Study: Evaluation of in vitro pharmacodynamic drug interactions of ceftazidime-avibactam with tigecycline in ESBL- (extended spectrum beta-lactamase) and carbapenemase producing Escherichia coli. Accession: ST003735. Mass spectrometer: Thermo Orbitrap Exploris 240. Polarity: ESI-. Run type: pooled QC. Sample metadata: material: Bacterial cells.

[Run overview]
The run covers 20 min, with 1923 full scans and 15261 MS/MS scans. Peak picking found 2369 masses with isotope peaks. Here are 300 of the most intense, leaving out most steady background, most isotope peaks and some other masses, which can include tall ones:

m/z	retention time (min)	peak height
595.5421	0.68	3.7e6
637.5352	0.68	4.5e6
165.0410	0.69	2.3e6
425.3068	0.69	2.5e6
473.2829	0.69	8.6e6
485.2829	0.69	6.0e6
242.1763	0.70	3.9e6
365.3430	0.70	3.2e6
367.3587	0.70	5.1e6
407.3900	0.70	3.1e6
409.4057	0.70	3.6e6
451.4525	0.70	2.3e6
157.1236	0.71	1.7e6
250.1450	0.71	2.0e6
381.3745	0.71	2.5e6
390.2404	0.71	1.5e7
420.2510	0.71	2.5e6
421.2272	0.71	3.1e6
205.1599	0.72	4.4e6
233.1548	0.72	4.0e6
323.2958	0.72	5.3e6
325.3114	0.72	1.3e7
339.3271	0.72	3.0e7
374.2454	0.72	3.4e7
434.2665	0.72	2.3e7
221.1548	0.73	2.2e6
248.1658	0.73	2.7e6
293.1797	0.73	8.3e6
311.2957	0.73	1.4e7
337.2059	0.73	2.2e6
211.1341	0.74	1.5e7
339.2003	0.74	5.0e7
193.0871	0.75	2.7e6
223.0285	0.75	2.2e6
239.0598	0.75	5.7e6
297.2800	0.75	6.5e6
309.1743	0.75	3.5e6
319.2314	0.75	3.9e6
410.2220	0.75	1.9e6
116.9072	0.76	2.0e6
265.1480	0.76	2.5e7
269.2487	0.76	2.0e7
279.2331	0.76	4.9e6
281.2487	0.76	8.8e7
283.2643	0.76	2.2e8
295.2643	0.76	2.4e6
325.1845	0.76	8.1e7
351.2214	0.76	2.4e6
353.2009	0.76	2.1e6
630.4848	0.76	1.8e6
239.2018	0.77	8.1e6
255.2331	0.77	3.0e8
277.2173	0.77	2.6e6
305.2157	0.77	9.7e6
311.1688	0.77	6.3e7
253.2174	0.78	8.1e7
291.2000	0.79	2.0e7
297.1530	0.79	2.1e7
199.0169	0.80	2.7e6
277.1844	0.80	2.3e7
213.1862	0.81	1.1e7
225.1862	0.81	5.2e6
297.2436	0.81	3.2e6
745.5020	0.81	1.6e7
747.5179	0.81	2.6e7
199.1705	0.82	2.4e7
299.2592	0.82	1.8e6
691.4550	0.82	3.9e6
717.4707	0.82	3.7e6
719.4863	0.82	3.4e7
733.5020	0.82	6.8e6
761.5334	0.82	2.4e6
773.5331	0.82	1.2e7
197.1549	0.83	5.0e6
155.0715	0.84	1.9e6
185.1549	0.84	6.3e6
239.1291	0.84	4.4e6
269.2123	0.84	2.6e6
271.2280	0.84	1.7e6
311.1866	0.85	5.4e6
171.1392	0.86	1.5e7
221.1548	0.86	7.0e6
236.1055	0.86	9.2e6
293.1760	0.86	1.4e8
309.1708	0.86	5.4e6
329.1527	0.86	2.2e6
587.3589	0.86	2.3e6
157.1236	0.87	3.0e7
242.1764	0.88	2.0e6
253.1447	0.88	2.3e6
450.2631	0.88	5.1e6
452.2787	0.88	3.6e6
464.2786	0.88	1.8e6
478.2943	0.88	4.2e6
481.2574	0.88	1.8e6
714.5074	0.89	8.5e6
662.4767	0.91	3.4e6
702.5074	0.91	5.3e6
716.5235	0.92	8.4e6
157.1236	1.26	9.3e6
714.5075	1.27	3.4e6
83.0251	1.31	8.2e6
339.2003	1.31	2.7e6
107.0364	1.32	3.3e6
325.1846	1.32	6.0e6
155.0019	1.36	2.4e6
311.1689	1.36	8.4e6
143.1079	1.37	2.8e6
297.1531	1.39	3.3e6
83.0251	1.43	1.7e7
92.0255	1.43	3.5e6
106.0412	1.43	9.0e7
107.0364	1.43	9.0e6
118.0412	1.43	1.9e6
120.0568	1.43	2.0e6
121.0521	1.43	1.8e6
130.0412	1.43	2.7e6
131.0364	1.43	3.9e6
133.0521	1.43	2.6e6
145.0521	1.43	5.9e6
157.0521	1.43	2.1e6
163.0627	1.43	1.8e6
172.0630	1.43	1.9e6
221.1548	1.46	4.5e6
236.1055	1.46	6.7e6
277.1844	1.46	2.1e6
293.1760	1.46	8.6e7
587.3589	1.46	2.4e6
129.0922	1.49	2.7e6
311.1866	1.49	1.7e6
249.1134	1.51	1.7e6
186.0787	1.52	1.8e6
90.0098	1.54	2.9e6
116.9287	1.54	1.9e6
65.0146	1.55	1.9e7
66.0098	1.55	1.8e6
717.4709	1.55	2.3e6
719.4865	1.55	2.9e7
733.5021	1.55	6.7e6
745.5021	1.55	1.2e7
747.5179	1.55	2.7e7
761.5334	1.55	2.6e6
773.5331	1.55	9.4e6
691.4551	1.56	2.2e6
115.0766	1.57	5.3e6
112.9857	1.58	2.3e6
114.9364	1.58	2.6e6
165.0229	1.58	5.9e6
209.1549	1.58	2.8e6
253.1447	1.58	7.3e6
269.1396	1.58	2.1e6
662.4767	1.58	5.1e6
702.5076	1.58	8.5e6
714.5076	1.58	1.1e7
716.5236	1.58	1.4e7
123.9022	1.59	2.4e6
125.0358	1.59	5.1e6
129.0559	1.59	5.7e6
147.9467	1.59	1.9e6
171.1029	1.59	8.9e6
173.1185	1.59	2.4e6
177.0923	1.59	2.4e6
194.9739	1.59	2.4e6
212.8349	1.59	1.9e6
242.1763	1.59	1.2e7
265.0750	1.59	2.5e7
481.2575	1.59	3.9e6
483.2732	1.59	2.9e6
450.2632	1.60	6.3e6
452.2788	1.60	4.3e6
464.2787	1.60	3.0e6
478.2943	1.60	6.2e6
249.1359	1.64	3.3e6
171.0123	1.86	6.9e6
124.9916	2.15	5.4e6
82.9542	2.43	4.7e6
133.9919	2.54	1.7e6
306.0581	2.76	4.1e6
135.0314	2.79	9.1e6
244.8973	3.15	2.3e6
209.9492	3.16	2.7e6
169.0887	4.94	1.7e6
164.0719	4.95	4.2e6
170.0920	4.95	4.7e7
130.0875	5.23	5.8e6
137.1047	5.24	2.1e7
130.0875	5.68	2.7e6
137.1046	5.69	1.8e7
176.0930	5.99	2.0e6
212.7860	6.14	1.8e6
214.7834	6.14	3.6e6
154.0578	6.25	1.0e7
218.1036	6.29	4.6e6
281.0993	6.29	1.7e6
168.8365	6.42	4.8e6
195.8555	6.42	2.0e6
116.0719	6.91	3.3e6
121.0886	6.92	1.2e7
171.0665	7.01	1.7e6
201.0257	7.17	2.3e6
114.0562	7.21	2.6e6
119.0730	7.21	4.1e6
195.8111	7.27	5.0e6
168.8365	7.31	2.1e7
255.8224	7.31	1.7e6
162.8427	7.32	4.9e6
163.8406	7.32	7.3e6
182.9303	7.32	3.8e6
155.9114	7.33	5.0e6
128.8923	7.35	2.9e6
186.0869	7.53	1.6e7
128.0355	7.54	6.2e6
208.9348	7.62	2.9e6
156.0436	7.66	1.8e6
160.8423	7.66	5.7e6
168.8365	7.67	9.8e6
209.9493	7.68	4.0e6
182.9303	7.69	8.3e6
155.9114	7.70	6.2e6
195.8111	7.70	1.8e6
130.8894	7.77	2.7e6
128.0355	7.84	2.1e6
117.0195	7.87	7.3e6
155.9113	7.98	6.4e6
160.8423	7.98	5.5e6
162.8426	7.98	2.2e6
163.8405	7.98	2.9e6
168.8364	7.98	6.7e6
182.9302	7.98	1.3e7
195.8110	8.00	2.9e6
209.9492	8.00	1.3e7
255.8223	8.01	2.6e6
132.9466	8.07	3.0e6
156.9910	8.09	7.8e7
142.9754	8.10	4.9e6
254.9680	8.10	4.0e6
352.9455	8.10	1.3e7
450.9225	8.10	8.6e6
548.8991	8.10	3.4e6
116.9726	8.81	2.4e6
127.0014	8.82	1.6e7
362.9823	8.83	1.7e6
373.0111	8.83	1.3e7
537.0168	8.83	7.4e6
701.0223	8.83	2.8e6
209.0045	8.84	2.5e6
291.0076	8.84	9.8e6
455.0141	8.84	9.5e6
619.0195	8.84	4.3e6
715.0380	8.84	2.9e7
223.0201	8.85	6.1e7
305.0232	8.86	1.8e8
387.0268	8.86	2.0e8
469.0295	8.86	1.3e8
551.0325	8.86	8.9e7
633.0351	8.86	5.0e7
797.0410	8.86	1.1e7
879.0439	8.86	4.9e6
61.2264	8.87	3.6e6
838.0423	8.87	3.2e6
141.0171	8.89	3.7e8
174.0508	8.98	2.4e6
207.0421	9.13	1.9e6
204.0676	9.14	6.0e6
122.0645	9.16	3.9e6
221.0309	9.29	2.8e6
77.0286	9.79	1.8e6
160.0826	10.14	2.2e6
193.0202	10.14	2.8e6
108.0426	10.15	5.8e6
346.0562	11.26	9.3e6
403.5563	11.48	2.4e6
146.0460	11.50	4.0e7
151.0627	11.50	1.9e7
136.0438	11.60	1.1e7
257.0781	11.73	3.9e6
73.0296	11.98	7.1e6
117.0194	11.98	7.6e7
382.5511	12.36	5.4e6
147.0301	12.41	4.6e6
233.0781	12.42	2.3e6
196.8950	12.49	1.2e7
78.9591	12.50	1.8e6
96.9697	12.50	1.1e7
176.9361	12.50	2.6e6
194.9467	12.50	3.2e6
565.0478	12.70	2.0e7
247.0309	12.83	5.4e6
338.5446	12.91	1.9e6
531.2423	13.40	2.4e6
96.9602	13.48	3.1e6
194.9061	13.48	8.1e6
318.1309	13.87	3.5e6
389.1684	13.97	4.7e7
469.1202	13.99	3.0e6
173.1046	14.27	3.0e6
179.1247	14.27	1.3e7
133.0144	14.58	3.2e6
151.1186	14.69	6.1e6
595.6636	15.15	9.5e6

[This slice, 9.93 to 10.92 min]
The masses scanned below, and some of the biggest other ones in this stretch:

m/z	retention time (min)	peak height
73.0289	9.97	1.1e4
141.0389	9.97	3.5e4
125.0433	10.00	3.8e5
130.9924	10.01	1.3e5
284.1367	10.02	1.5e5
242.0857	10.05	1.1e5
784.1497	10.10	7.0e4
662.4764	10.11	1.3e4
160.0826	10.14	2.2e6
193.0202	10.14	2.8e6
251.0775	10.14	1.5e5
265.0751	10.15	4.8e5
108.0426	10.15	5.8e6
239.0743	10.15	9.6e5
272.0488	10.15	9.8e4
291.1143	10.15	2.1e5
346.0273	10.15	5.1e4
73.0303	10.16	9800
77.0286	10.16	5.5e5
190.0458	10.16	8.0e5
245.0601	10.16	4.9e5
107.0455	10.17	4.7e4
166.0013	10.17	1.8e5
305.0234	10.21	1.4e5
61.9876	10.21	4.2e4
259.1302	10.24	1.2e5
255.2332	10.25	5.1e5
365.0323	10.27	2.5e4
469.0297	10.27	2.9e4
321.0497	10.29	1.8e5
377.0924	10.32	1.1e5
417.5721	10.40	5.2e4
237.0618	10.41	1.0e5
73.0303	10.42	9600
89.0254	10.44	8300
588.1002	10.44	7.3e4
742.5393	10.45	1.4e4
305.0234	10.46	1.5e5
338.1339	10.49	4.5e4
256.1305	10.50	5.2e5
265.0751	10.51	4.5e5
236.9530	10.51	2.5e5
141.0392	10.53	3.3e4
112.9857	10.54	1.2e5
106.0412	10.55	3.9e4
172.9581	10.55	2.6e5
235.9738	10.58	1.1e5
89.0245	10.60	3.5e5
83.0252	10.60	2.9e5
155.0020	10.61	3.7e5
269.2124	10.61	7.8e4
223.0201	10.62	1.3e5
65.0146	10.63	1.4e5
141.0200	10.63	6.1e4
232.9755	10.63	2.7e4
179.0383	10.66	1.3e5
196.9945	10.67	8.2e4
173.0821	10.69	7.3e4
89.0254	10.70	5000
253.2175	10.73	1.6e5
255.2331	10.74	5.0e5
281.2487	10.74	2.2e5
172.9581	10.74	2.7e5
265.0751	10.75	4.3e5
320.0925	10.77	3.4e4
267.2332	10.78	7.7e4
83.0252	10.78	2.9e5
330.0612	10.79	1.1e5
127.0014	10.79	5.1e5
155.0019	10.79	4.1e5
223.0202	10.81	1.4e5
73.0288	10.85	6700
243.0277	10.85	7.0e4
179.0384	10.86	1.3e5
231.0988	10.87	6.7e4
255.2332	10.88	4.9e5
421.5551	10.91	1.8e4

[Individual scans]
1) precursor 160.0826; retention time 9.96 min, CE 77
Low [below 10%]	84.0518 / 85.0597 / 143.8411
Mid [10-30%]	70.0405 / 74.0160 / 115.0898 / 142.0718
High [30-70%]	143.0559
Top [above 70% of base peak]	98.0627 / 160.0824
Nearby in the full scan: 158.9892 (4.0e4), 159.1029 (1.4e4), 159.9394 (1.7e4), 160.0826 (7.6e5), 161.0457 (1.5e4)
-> Neutral losses: NH3 to 143.0559, H2O to 142.0718. No confident formula. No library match.

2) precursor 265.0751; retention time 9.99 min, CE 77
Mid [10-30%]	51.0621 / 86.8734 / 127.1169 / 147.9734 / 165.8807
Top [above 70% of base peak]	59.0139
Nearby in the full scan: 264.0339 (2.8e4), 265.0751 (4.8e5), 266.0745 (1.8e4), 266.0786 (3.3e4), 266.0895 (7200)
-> Tentative composition C10H17O6S-. A better scan would help confirm this. (p = 0.87).
Assigned peaks: m/z 59.0139 C2H3O2-

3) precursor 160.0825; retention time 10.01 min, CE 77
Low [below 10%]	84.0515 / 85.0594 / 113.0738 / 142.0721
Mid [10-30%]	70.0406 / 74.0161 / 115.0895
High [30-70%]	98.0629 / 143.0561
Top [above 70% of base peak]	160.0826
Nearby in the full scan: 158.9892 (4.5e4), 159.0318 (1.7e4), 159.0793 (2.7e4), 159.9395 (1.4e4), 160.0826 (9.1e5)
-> Neutral losses: NH3 to 143.0561, H2O to 142.0721. No confident formula. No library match.

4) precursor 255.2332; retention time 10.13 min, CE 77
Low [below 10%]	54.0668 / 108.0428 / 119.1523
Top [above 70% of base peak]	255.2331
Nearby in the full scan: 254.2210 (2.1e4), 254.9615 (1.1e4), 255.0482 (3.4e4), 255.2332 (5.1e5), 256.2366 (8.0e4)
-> Ion formula C16H31O2-; adduct and structure open.

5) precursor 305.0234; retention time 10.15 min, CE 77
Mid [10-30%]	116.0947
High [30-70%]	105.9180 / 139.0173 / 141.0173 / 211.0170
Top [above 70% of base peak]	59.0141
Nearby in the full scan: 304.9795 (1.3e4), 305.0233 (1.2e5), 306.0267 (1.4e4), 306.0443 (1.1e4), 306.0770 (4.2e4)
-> Likely salt cluster ion: C8H12O8Na3-. A better scan would help confirm this. (p = 0.95)

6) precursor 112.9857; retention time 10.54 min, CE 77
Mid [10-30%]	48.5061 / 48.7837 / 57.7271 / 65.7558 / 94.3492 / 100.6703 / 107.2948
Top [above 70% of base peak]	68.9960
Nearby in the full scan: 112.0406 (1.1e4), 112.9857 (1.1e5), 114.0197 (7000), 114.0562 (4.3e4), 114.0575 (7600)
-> Likely formula C2HF3O2 ([M-H]-, ion C2F3O2-). A better scan would help confirm this. (p = 0.91).
Candidates for C2HF3O2 [M-H]-, with the chance of each: Trifluoroacetic acid, O=C(O)C(F)(F)F, p=0.27; 2,2-difluoro-2-hydroxyacetyl fluoride, O=C(F)C(O)(F)F, p=0.04; none of these, p=0.69
Assigned peaks: m/z 68.9960 CF3- loss of CO2

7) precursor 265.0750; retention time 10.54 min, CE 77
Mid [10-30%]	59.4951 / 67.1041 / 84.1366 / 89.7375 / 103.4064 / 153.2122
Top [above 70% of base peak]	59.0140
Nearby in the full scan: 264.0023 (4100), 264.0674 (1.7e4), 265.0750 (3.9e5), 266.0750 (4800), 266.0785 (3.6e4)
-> Tentative composition C10H17O6S-. A better scan would help confirm this. Some main peaks are unassigned, so the spectrum may be mixed.

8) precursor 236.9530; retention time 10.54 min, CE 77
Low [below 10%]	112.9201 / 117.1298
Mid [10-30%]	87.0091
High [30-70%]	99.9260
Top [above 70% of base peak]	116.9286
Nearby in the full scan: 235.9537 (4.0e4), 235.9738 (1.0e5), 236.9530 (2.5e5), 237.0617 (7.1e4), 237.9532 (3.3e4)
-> Reads as inorganic or metal-containing ion. A better scan would help confirm this. (p = 0.78)

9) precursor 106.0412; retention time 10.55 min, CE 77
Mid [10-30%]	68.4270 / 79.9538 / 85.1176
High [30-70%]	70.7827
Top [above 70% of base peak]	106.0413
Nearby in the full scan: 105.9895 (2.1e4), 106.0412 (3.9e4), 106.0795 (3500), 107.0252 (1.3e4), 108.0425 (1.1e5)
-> Ion formula C5H4N3-; adduct and structure open. A better scan would help confirm this. Some main peaks are unassigned, so the spectrum may be mixed.

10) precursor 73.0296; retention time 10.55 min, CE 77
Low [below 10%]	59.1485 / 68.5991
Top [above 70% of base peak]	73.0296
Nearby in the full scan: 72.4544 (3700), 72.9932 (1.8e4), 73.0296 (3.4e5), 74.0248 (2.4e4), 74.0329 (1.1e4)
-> Ion formula C3H5O2-; adduct and structure open. A better scan would help confirm this.

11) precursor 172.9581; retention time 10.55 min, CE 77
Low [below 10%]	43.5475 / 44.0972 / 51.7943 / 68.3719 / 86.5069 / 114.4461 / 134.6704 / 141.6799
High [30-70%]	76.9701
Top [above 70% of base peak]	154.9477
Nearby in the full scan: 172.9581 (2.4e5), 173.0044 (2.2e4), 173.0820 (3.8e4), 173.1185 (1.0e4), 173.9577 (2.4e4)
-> Tentative composition C2H5O5S2-. A better scan would help confirm this. (p = 0.70).
Assigned peaks: m/z 154.9477 C2H3O4S2- loss of H2O; m/z 76.9701 CHO2S- loss of CH4O3S

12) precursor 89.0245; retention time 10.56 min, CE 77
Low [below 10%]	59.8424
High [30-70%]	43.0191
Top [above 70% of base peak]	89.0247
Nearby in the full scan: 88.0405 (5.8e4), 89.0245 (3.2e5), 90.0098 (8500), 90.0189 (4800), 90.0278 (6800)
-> Ion formula C3H5O3-; adduct and structure open. A better scan would help confirm this. (p = 0.98).
Assigned peaks: m/z 89.0247 C3H5O3- (precursor); m/z 43.0191 C2H3O- loss of CH2O2

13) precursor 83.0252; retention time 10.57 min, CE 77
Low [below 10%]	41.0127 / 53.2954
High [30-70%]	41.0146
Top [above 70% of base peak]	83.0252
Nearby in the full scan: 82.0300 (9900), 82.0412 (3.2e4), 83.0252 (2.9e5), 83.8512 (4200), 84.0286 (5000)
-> Ion formula C3H3N2O-; adduct and structure open. (p = 1.00)

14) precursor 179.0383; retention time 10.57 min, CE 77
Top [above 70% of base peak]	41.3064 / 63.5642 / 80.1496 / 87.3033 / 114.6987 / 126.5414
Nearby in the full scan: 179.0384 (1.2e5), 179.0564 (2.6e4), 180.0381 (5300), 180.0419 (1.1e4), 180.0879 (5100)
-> Tentative composition C6H11O4S-. A better scan would help confirm this. Some main peaks are unassigned, so the spectrum may be mixed.

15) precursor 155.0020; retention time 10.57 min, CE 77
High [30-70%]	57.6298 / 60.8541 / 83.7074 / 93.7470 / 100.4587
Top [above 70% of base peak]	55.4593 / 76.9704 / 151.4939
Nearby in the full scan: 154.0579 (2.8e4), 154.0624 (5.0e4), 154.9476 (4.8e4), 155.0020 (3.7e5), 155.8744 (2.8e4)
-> Tentative composition C3H7O5S-. A better scan would help confirm this. Some main peaks are unassigned, so the spectrum may be mixed.

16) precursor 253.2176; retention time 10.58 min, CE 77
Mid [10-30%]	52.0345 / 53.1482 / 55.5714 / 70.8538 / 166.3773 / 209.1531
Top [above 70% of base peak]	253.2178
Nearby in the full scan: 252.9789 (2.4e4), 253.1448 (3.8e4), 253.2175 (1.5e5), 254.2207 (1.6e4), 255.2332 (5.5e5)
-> Ion formula C16H29O2-; adduct and structure open. A better scan would help confirm this.

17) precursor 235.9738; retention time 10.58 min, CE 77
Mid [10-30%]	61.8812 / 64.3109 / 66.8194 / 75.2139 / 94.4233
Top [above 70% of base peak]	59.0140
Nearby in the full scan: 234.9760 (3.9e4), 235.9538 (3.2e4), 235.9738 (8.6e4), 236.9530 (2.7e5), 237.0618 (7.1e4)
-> Reads as inorganic or metal-containing ion. A better scan would help confirm this. (p = 0.78)

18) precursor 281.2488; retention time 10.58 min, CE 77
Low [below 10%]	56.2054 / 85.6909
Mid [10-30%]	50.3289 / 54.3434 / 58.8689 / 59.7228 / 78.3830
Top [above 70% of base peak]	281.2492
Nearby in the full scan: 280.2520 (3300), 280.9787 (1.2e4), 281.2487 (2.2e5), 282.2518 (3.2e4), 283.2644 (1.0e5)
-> Ion formula C18H33O2-; adduct and structure open. A better scan would help confirm this.

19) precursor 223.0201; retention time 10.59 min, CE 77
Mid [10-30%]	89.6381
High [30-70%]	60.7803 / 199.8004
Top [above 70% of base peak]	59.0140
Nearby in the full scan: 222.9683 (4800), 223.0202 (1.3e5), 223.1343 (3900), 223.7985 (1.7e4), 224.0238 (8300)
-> Likely salt cluster ion: C6H9O6Na2-. A better scan would help confirm this. (p = 0.95)

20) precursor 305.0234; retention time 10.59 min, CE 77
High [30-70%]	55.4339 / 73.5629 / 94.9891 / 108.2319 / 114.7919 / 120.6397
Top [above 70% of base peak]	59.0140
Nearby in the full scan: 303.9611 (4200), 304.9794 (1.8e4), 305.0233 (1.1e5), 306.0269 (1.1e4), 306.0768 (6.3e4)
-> Likely salt cluster ion: C8H12O8Na3-. A better scan would help confirm this. (p = 0.95)

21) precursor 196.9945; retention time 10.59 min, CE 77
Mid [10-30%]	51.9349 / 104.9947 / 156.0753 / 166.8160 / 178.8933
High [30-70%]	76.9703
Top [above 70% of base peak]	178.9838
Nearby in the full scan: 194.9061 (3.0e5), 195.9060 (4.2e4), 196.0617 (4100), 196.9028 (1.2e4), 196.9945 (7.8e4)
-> Tentative composition C5H9O4S2-. A better scan would help confirm this. (p = 0.88).
Candidates for C4H8O2S2 [M+HCOO]-, with the chance of each: 1,2-dithiane-4,5-diol, OC1CSSCC1O, p=0.20; none of these, p=0.80
Assigned peaks: m/z 178.9838 C5H7O3S2- loss of H2O; m/z 76.9703 CHO2S- loss of C4H8O2S

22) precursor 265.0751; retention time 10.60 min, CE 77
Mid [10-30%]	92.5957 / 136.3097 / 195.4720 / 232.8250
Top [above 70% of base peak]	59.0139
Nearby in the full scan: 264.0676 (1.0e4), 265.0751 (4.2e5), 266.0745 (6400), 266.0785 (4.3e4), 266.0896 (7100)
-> Likely formula C10H18O6S ([M-H]-, ion C10H17O6S-). A better scan would help confirm this. (p = 0.73).
Assigned peaks: m/z 59.0139 C2H3O2-

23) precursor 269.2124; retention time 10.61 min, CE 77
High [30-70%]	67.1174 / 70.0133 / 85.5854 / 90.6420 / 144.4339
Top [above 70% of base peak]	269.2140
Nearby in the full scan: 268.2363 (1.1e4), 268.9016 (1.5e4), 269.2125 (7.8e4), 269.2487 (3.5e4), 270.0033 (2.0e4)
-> Ion formula C16H29O3-; adduct and structure open. Possibly formed in the source. Some main peaks are unassigned, so the spectrum may be mixed.

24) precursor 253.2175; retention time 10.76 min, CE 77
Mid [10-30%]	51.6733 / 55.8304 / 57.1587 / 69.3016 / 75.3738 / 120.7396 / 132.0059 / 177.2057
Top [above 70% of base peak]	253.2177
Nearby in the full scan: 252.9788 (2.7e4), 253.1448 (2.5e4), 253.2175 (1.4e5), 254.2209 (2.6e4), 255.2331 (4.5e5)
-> Ion formula C16H29O2-; adduct and structure open. A better scan would help confirm this. Some main peaks are unassigned, so the spectrum may be mixed.

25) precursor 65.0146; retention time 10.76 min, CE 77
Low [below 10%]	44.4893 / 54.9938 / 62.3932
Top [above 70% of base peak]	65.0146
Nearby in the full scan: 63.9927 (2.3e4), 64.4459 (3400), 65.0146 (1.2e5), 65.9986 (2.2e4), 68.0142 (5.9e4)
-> Ion formula C3HN2-; adduct and structure open. A better scan would help confirm this.

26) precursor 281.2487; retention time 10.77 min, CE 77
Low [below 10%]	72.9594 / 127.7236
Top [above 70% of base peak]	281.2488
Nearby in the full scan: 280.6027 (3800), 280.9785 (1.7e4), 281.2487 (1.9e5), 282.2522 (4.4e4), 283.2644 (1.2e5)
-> Ion formula C18H33O2-; adduct and structure open. A better scan would help confirm this.

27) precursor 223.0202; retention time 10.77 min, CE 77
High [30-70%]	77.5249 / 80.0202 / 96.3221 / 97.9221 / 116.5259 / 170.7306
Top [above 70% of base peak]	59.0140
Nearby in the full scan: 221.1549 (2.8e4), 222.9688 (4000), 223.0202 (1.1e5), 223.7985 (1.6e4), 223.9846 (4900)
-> Likely salt cluster ion: C6H9O6Na2-. A better scan would help confirm this. (p = 0.95)

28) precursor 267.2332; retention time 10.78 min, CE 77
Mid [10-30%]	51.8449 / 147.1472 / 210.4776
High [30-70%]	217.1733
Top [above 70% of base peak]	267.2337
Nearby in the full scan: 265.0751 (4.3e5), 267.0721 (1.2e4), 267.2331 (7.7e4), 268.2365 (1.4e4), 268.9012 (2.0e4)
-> Tentative composition C17H31O2-. A better scan would help confirm this. Some main peaks are unassigned, so the spectrum may be mixed.

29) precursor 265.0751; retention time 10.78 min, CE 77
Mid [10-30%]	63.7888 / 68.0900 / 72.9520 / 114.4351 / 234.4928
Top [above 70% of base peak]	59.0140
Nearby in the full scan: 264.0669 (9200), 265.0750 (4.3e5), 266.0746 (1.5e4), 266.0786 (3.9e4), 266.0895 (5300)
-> Tentative composition C10H17O6S-. Some main peaks are unassigned, so the spectrum may be mixed.

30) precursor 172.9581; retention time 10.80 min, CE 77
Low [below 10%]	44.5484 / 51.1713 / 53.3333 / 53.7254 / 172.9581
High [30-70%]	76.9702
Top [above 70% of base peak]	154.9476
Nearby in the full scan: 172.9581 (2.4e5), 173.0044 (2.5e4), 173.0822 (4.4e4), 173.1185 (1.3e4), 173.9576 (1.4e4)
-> Reads as inorganic or metal-containing ion. A better scan would help confirm this. (p = 0.78)

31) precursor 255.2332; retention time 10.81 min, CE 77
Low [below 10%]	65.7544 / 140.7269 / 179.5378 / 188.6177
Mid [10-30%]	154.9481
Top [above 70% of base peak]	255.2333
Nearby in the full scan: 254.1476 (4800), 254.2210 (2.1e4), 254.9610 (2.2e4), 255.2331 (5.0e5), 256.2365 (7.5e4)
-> Ion formula C16H31O2-; adduct and structure open. A better scan would help confirm this.

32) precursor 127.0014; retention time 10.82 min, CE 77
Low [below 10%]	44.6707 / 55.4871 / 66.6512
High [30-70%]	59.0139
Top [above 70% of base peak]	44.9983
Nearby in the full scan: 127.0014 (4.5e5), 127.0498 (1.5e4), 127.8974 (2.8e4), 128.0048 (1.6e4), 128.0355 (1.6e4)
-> Likely salt cluster ion: C3H4O4Na-. (p = 0.97)

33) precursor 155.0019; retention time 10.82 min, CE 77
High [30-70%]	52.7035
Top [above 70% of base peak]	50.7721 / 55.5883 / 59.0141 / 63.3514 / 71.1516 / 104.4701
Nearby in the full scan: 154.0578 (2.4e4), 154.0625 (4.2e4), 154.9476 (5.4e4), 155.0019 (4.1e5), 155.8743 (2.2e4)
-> Ion formula C3H7O5S-; adduct and structure open. A better scan would help confirm this.

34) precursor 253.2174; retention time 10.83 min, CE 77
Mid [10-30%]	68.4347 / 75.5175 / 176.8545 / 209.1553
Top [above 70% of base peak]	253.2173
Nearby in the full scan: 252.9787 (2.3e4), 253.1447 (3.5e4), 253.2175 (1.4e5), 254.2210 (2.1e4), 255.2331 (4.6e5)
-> Ion formula C16H29O2-; adduct and structure open. A better scan would help confirm this.

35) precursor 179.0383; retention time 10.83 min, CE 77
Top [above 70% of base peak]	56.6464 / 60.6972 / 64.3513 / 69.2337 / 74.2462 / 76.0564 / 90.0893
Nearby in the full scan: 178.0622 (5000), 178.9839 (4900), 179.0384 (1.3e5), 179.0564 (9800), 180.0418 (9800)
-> Tentative composition C6H11O4S-. This ion alone may not settle the call. Some main peaks are unassigned, so the spectrum may be mixed.

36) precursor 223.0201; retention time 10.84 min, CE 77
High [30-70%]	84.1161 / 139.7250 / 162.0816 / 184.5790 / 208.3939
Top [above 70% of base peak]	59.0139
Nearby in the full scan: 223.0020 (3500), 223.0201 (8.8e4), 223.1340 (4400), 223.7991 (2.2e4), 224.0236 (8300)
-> Likely salt cluster ion: C6H9O6Na2-. A better scan would help confirm this. (p = 0.95)

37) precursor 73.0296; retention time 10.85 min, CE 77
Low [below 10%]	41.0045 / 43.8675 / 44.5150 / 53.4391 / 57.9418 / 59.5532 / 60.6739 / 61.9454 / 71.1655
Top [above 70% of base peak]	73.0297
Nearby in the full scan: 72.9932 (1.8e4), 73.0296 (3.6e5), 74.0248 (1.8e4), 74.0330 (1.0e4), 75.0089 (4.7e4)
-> Ion formula C3H5O2-; adduct and structure open.

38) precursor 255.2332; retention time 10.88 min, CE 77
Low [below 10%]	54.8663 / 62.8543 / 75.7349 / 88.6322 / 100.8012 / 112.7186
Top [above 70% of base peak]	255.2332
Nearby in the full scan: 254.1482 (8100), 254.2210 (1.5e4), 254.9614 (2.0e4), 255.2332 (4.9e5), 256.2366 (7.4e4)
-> Ion formula C16H31O2-; adduct and structure open. A better scan would help confirm this.

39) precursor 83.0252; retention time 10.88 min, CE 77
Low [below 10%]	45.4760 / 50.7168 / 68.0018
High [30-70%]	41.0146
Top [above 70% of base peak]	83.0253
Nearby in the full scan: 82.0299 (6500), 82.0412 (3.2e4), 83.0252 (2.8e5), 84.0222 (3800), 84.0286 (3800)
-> Likely formula C3H4N2O ([M-H]-, ion C3H3N2O-). (p = 0.98).
Candidates for C3H4N2O [M-H]-, with the chance of each: N-cyanoacetamide, CC(=O)NC#N, p=0.43; none of these, p=0.57
Assigned peaks: m/z 83.0253 C3H3N2O- (precursor); m/z 68.0018 C2N2O-•

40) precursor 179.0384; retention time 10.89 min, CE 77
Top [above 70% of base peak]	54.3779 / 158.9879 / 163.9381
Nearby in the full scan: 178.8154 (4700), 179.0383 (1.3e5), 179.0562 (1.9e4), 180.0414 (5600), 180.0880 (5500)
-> Tentative composition C6H11O4S-. This ion alone may not settle the call. Some main peaks are unassigned, so the spectrum may be mixed.

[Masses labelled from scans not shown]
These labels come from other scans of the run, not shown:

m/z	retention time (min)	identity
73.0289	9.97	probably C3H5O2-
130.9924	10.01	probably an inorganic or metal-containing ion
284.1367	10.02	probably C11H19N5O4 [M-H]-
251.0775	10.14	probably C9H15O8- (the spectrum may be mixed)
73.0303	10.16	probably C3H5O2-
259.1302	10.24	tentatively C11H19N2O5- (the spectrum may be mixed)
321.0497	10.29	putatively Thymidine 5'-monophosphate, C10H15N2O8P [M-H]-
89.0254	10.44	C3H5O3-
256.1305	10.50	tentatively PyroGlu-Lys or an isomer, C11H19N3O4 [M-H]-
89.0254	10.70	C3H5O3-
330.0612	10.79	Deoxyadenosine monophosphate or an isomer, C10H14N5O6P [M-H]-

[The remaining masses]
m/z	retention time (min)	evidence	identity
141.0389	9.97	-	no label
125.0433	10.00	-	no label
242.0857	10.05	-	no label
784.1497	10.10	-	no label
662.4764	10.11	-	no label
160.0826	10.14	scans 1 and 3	no label
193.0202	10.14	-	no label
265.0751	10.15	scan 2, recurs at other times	tentatively C10H17O6S- (perhaps background, or a peak's tail)
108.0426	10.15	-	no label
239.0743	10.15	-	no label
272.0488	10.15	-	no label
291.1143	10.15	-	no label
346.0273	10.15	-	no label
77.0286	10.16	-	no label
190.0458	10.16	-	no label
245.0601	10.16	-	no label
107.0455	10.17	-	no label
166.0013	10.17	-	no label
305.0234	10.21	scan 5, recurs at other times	probably a salt cluster ion (perhaps background, or a peak's tail)
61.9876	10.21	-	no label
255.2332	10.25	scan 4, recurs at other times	probably C16H31O2- (perhaps background, or a peak's tail)
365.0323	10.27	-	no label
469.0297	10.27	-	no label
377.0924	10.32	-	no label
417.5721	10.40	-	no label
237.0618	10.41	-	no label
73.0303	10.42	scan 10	probably C3H5O2-
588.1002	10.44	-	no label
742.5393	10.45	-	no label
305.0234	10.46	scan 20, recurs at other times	probably a salt cluster ion (perhaps background, or a peak's tail)
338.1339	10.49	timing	probably [M-H+CH3COONa]- of the molecule that gives 256.1305 (tentatively PyroGlu-Lys or an isomer)
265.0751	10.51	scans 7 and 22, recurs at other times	probably C10H18O6S [M-H]- (perhaps background, or a peak's tail)
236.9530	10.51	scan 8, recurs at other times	probably an inorganic or metal-containing ion (perhaps background, or a peak's tail)
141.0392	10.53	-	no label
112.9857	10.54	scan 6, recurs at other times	probably C2HF3O2 [M-H]- (perhaps background, or a peak's tail)
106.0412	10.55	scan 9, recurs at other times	probably C5H4N3- (the spectrum may be mixed) (perhaps background, or a peak's tail)
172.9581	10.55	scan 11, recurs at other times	tentatively C2H5O5S2- (perhaps background, or a peak's tail)
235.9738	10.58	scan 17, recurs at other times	probably an inorganic or metal-containing ion (perhaps background, or a peak's tail)
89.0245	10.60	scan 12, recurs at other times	probably C3H5O3- (perhaps background, or a peak's tail)
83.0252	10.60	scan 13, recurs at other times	C3H3N2O- (perhaps background, or a peak's tail)
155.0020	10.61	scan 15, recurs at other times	tentatively C3H7O5S- (the spectrum may be mixed) (perhaps background, or a peak's tail)
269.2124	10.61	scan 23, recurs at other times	probably C16H29O3- (the spectrum may be mixed) (perhaps background, or a peak's tail)
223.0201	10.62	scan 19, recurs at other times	probably a salt cluster ion (perhaps background, or a peak's tail)
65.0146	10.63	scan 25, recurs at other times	probably C3HN2- (perhaps background, or a peak's tail)
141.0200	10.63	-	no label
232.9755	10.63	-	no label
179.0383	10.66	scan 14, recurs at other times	tentatively C6H11O4S- (the spectrum may be mixed) (perhaps background, or a peak's tail)
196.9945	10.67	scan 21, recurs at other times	tentatively C5H9O4S2- (perhaps background, or a peak's tail)
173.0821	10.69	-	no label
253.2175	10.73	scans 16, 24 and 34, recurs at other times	probably C16H29O2- (perhaps background, or a peak's tail)
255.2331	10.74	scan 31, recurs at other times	probably C16H31O2- (perhaps background, or a peak's tail)
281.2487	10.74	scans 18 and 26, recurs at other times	probably C18H33O2- (perhaps background, or a peak's tail)
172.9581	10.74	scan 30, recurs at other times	probably an inorganic or metal-containing ion (perhaps background, or a peak's tail)
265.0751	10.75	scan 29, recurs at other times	tentatively C10H17O6S- (the spectrum may be mixed) (perhaps background, or a peak's tail)
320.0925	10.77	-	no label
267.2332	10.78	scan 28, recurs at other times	tentatively C17H31O2- (the spectrum may be mixed) (perhaps background, or a peak's tail)
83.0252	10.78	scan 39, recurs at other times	probably C3H4N2O [M-H]- (perhaps background, or a peak's tail)
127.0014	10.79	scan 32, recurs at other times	probably a salt cluster ion (perhaps background, or a peak's tail)
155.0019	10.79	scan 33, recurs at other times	probably C3H7O5S- (perhaps background, or a peak's tail)
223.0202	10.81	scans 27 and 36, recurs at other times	probably a salt cluster ion (perhaps background, or a peak's tail)
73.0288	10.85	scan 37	probably C3H5O2-
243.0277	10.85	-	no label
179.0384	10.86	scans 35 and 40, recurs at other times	tentatively C6H11O4S- (the spectrum may be mixed) (perhaps background, or a peak's tail)
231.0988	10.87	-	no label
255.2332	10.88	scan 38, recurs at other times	probably C16H31O2- (perhaps background, or a peak's tail)
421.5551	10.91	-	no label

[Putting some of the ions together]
- At 10.50 min, 2 masses probably come from one molecule, tentatively PyroGlu-Lys or an isomer (C11H19N3O4): 256.1305 [M-H]- and 338.1339 [M-H+CH3COONa]-.